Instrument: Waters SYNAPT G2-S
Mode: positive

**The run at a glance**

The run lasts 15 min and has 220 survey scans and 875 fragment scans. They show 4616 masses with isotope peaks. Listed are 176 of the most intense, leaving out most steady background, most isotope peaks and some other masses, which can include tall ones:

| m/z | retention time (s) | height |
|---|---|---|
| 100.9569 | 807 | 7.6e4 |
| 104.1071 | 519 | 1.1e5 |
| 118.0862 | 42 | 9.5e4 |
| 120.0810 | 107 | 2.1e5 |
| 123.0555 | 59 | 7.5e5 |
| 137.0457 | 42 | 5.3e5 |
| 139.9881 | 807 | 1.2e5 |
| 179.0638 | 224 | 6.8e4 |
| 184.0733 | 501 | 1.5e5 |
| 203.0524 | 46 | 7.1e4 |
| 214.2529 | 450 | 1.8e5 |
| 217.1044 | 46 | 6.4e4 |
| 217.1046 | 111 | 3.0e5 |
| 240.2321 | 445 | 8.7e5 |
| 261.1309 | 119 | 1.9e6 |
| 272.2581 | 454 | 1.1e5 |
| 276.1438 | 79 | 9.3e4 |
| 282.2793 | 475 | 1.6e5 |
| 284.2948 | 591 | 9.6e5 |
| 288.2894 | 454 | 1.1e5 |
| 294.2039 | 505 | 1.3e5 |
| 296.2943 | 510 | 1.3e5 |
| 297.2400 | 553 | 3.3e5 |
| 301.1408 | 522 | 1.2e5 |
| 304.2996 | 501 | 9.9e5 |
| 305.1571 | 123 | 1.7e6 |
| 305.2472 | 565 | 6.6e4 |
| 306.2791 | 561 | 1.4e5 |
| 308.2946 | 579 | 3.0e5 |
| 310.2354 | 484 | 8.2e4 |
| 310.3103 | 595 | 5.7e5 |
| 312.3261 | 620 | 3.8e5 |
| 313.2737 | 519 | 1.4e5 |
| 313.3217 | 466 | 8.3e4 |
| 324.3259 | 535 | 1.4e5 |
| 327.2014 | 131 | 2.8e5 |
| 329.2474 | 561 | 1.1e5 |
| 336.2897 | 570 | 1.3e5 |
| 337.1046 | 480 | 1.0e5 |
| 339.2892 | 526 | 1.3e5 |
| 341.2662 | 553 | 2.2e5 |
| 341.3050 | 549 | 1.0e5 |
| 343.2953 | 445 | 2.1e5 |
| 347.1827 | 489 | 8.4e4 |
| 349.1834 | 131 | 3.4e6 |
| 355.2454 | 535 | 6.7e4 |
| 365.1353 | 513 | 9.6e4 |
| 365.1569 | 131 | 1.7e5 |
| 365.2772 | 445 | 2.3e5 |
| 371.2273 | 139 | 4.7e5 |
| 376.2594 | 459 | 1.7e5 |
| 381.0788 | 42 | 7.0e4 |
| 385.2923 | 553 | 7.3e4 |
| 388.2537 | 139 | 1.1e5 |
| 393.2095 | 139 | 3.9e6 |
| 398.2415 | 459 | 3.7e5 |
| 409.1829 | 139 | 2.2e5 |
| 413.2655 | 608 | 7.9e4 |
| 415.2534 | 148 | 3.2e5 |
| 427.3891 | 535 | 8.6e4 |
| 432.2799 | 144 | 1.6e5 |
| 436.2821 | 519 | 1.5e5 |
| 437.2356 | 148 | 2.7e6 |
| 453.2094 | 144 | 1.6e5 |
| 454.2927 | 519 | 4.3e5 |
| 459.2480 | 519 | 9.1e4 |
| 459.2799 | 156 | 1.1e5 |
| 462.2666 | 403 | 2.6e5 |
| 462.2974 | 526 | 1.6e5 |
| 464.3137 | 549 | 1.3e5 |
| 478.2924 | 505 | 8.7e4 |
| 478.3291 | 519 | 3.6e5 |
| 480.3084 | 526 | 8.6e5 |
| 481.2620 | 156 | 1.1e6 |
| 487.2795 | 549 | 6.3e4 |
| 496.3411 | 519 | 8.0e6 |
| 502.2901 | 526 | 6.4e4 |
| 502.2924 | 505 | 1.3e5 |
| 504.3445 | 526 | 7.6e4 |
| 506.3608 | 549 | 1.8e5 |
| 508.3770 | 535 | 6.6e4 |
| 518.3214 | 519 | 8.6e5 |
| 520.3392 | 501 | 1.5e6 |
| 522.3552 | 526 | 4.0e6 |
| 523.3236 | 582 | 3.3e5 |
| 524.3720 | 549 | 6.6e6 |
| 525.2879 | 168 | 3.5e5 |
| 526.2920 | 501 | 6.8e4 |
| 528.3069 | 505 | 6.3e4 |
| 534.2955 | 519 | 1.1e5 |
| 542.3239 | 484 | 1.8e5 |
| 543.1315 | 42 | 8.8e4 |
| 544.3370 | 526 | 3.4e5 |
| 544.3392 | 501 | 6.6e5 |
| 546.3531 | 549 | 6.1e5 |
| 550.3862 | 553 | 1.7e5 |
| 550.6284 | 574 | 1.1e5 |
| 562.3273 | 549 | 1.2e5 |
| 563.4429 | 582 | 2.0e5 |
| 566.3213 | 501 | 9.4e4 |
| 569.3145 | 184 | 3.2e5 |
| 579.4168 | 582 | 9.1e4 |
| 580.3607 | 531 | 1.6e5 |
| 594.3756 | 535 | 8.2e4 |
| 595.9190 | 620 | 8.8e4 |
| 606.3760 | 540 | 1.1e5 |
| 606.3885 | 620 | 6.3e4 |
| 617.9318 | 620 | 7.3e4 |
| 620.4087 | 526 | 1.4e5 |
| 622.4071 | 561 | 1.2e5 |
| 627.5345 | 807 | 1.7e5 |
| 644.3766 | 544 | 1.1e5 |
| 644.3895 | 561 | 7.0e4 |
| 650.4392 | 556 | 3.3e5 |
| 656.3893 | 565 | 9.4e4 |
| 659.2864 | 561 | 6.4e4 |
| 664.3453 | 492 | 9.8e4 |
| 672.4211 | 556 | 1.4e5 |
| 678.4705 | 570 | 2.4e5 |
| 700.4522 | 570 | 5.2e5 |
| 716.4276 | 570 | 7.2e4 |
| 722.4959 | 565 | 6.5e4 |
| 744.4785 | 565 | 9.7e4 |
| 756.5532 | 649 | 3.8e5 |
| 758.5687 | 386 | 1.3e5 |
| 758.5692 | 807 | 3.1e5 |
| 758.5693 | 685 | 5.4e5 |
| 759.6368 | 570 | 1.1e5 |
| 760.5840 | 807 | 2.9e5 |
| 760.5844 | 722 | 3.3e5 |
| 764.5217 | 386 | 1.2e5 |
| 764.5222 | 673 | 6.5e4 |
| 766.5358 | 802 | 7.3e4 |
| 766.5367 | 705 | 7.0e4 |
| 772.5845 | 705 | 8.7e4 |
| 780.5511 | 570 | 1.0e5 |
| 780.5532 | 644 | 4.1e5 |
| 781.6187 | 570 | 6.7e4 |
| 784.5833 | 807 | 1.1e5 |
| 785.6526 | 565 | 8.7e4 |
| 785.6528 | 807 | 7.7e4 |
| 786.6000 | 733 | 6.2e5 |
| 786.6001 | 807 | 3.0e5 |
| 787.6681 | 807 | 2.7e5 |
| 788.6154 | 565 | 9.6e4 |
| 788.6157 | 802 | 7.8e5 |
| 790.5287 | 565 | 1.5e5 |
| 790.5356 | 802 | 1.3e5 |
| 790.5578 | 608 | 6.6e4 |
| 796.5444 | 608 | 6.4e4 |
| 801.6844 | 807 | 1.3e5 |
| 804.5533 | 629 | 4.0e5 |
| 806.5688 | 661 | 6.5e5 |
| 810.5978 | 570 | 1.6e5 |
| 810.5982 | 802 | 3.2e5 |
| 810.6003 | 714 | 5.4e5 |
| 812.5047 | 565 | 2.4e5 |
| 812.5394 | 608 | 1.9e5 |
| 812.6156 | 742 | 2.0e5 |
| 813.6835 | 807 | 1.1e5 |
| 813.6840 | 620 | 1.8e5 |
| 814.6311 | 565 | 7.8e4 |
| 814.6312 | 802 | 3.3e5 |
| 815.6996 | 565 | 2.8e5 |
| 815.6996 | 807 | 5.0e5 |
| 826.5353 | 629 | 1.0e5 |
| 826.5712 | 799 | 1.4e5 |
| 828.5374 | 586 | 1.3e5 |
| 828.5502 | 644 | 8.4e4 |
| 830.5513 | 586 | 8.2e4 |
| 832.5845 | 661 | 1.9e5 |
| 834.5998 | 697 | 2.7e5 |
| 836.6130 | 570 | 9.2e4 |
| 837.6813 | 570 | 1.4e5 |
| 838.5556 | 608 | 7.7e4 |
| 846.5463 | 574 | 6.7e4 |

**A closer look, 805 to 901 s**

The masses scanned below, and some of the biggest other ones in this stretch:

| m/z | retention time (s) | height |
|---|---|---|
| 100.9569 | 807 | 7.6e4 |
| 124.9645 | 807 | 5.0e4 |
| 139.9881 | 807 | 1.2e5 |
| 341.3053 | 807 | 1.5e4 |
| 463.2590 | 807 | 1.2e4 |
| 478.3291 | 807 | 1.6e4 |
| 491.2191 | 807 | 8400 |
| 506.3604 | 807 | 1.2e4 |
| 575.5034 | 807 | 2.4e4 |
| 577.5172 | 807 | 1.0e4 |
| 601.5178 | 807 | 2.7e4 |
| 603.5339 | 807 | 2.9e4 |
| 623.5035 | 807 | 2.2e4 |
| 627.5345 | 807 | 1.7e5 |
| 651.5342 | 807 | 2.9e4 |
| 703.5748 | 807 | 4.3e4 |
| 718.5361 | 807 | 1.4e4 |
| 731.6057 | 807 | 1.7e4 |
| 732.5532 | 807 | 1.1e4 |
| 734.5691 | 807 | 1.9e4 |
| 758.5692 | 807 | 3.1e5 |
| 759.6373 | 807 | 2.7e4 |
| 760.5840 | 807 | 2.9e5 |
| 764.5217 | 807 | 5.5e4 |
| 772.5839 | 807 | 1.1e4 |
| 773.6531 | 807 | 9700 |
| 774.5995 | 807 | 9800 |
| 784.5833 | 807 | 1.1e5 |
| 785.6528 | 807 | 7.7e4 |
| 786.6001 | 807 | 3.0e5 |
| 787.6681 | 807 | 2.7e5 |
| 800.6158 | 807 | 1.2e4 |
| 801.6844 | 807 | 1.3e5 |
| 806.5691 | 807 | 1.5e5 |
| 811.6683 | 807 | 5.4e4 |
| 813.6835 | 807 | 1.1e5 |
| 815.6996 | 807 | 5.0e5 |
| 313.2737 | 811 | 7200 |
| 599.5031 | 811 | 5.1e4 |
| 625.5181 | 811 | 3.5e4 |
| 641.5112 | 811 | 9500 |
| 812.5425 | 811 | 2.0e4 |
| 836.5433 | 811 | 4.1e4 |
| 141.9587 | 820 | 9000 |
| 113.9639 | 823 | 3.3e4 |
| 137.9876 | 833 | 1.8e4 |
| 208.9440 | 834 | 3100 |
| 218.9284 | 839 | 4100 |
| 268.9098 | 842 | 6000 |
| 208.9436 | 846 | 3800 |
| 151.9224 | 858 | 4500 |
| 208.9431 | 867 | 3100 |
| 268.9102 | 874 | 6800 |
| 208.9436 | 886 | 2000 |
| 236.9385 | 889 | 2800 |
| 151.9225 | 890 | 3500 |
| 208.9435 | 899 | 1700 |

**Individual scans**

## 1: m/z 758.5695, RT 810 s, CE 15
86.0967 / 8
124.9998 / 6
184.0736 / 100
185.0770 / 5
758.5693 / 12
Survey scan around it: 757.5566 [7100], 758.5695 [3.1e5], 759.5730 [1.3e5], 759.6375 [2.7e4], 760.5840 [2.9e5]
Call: Lipid PC 34:2 (C42H80NO8P, [M+H]+); chains and positions are not fixed. (p = 0.97).
Peak formulas, by exact mass:
86.0967 = C5H12N+
124.9998 = C2H6O4P+
758.5693 = C42H81NO8P+ precursor

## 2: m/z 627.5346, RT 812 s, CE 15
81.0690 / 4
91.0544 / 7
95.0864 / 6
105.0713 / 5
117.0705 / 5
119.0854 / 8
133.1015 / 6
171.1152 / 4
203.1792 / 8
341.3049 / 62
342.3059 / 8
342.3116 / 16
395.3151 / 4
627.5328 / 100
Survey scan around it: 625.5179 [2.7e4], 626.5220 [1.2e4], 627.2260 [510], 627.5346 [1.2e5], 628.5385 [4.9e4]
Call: Ion formula probably C41H71O4+.
Peak formulas, by exact mass:
81.0690 = C6H9+
91.0544 = C7H7+
95.0864 = C7H11+
117.0705 = C9H9+
119.0854 = C9H11+
133.1015 = C10H13+
203.1792 = C15H23+
341.3049 = C21H41O3+
395.3151 = C24H43O4+
627.5328 = C41H71O4+ precursor

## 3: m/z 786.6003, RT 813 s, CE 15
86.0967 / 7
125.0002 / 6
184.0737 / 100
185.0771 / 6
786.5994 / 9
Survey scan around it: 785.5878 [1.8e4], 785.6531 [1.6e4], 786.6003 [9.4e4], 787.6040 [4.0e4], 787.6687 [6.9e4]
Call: Level 3: PC 36:2 | C44H84NO8P | [M+H]+.
Peak formulas, by exact mass:
86.0967 = C5H12N+
125.0002 = C2H6O4P+
786.5994 = C44H85NO8P+ precursor

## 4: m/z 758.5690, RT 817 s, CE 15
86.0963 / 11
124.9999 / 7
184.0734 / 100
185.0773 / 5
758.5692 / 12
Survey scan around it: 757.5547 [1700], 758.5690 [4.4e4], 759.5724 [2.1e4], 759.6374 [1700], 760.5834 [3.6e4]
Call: PC 34:2, C42H80NO8P, [M+H]+; phosphatidylcholine by its class-specific fragments.
Peak formulas, by exact mass:
86.0963 = C5H12N+
124.9999 = C2H6O4P+
758.5692 = C42H81NO8P+ precursor

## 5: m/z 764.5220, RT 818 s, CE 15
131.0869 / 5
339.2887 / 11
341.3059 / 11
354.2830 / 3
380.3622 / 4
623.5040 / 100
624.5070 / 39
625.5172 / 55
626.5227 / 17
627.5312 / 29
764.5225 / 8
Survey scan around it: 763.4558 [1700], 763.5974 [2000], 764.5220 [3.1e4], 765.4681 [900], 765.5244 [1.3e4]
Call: Fragments are those of a phosphatidylethanolamine. Mass fits PE 38:6, C43H74NO8P, as [M+H]+.
Peak formulas, by exact mass:
339.2887 = C21H39O3+
341.3059 = C21H41O3+
623.5040 = C41H67O4+
764.5225 = C43H75NO8P+ precursor

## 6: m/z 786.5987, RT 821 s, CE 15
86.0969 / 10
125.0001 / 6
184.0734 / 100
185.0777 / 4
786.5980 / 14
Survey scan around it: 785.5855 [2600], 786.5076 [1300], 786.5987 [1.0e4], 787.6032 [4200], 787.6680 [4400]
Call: [M+H]+ of PC 36:2, C44H84NO8P (rule-based lipid annotation).
Peak formulas, by exact mass:
86.0969 = C5H12N+
125.0001 = C2H6O4P+
786.5980 = C44H85NO8P+ precursor

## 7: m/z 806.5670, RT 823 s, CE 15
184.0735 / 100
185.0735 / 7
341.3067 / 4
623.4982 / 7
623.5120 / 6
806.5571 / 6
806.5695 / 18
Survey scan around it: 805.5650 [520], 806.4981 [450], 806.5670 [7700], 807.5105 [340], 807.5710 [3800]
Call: PC 38:6, C46H80NO8P, [M+H]+; phosphatidylcholine by its class-specific fragments.

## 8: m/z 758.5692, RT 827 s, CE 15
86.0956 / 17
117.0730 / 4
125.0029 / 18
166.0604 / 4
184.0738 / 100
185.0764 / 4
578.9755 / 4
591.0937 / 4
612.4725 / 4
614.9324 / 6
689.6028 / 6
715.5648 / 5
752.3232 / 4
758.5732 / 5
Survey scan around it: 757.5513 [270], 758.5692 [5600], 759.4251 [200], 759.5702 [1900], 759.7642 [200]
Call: [M+H]+ of PC 34:2, C42H80NO8P (rule-based lipid annotation).
Peak formulas, by exact mass:
86.0956 = C5H12N+
715.5648 = C41H80O7P+
758.5732 = C42H81NO8P+ precursor

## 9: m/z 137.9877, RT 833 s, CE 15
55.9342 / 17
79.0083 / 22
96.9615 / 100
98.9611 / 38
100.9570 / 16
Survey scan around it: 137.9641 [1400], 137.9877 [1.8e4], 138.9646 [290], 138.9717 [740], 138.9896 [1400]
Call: Likely inorganic or metal-containing ion. A better scan would help confirm this. (p = 0.78)

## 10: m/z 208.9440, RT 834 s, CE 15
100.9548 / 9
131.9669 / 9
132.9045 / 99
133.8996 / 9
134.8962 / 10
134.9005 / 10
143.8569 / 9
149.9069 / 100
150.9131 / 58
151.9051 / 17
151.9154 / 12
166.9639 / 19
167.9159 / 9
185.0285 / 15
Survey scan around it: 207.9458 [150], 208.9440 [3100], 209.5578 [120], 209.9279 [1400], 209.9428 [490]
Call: Likely inorganic or metal-containing ion. (p = 0.80)

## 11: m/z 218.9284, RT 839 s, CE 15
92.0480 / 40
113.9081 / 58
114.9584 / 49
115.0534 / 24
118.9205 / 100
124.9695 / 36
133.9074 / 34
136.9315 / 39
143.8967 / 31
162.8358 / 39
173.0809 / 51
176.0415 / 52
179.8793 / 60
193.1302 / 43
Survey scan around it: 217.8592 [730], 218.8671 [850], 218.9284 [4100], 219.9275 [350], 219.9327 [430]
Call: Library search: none. No confident formula. Mass differences fit C2H5NO2 to 143.8967.

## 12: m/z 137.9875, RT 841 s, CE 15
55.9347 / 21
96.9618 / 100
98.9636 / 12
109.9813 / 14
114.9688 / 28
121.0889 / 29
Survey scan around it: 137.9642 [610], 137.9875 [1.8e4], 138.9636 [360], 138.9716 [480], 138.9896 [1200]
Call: Likely inorganic or metal-containing ion. A better scan would help confirm this. (p = 0.78)

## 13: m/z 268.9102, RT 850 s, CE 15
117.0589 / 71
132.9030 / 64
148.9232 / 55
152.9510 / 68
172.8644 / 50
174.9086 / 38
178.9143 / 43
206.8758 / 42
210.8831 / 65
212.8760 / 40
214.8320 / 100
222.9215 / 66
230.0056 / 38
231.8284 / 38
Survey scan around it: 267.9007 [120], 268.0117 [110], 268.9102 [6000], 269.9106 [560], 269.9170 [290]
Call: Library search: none. No confident formula.

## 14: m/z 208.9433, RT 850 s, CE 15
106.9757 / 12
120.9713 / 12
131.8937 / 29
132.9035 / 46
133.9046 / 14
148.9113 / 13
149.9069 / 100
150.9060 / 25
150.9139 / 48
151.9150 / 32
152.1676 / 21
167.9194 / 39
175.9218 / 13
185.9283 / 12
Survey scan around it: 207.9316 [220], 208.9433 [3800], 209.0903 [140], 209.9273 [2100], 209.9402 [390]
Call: Likely inorganic or metal-containing ion. A better scan would help confirm this. (p = 0.77)

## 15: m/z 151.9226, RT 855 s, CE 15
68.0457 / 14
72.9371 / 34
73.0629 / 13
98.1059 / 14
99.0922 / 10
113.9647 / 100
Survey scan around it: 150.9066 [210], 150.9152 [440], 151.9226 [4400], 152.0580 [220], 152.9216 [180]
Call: Likely inorganic or metal-containing ion. A better scan would help confirm this. (p = 0.76)

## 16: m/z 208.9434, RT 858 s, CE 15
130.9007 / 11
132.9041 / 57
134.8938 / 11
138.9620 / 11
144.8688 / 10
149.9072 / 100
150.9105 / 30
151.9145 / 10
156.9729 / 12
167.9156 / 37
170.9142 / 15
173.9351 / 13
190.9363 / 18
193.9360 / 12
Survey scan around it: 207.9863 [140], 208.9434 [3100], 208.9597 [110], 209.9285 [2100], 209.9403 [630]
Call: Likely inorganic or metal-containing ion. (p = 0.80)

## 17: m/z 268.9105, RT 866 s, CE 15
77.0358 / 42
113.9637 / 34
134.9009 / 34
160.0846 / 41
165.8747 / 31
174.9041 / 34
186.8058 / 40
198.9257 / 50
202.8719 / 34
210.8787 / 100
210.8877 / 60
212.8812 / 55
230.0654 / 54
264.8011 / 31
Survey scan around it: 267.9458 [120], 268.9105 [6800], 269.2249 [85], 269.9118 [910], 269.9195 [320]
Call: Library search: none. No confident formula.

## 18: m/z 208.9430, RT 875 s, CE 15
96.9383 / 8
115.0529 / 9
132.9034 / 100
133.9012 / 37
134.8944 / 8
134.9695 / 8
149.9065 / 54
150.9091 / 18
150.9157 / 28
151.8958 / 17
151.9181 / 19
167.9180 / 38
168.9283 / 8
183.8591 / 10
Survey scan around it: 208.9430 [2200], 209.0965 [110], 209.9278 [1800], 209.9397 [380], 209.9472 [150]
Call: Likely inorganic or metal-containing ion. (p = 0.80)

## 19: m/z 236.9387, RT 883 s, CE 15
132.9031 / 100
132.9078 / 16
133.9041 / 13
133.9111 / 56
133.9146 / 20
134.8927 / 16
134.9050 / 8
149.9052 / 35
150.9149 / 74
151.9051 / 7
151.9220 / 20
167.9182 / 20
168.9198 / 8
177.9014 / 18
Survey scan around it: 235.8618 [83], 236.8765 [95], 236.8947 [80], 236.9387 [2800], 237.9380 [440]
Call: Likely inorganic or metal-containing ion. (p = 0.80)

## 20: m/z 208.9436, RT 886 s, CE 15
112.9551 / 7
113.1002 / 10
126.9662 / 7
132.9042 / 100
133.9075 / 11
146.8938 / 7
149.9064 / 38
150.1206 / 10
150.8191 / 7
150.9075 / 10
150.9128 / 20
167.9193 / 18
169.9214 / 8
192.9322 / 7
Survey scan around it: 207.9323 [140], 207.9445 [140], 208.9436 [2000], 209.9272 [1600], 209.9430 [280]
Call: Likely inorganic or metal-containing ion. (p = 0.80)

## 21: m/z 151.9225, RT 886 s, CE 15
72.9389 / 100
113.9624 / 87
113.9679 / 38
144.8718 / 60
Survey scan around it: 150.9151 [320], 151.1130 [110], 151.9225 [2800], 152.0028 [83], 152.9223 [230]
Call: Likely inorganic or metal-containing ion. A better scan would help confirm this. (p = 0.78)

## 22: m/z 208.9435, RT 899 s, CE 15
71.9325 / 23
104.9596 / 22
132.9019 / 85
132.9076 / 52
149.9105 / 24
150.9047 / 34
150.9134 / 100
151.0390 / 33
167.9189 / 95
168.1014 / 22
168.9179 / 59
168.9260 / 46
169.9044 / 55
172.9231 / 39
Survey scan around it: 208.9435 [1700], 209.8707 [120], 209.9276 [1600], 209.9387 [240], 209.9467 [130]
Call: Likely inorganic or metal-containing ion. A better scan would help confirm this. (p = 0.78)

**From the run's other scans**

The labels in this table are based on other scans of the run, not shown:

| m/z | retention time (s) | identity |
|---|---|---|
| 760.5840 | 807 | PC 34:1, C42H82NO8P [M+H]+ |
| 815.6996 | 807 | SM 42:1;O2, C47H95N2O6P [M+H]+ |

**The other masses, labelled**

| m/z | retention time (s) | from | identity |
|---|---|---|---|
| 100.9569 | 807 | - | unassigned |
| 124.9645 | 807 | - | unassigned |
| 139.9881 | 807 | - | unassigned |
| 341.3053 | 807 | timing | probably an in-source fragment of the molecule that gives 764.5217 (PE 38:6) |
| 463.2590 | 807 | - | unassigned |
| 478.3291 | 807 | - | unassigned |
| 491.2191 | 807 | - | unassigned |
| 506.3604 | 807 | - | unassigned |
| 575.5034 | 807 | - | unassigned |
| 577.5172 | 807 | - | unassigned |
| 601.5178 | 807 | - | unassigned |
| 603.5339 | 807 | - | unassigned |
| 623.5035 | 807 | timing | probably an in-source fragment of the molecule that gives 764.5217 (PE 38:6) |
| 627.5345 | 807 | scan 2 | tentatively C41H71O4+ |
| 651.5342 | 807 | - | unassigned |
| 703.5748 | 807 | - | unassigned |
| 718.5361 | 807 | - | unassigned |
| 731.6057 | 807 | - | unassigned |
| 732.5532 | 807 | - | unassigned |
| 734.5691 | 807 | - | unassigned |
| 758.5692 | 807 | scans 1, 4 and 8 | PC 34:2, C42H80NO8P [M+H]+ |
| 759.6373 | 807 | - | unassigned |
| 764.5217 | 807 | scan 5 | PE 38:6, C43H74NO8P [M+H]+ |
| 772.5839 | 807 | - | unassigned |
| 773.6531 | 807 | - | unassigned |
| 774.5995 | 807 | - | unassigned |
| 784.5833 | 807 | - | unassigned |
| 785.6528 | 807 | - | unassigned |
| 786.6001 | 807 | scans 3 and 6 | PC 36:2, C44H84NO8P [M+H]+ |
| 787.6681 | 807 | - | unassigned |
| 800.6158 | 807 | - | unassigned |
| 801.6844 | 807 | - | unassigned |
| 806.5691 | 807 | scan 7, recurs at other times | PC 38:6, C46H80NO8P [M+H]+ (perhaps background, or a peak's tail) |
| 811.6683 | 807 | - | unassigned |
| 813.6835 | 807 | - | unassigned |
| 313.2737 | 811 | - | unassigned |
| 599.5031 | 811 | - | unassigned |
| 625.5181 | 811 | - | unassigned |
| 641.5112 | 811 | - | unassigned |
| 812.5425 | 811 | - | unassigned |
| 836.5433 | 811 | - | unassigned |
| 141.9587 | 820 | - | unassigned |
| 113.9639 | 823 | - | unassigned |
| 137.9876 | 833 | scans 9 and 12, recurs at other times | probably an inorganic or metal-containing ion (perhaps background, or a peak's tail) |
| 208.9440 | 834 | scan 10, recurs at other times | probably an inorganic or metal-containing ion (perhaps background, or a peak's tail) |
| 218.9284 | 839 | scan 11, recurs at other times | unassigned (perhaps background, or a peak's tail) |
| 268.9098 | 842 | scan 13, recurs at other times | unassigned (perhaps background, or a peak's tail) |
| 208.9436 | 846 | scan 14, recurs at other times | probably an inorganic or metal-containing ion (perhaps background, or a peak's tail) |
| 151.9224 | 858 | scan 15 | probably an inorganic or metal-containing ion |
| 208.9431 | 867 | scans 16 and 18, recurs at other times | probably an inorganic or metal-containing ion (perhaps background, or a peak's tail) |
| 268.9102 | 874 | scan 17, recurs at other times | unassigned (perhaps background, or a peak's tail) |
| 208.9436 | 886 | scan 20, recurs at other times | probably an inorganic or metal-containing ion (perhaps background, or a peak's tail) |
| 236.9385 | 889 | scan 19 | probably an inorganic or metal-containing ion |
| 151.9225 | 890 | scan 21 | probably an inorganic or metal-containing ion |
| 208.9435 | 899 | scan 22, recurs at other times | probably an inorganic or metal-containing ion (perhaps background, or a peak's tail) |

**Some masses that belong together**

- At 807 s, 3 masses probably come from one molecule, PE 38:6 (C43H74NO8P): 764.5217 [M+H]+, 341.3053 fragment and 623.5035 fragment.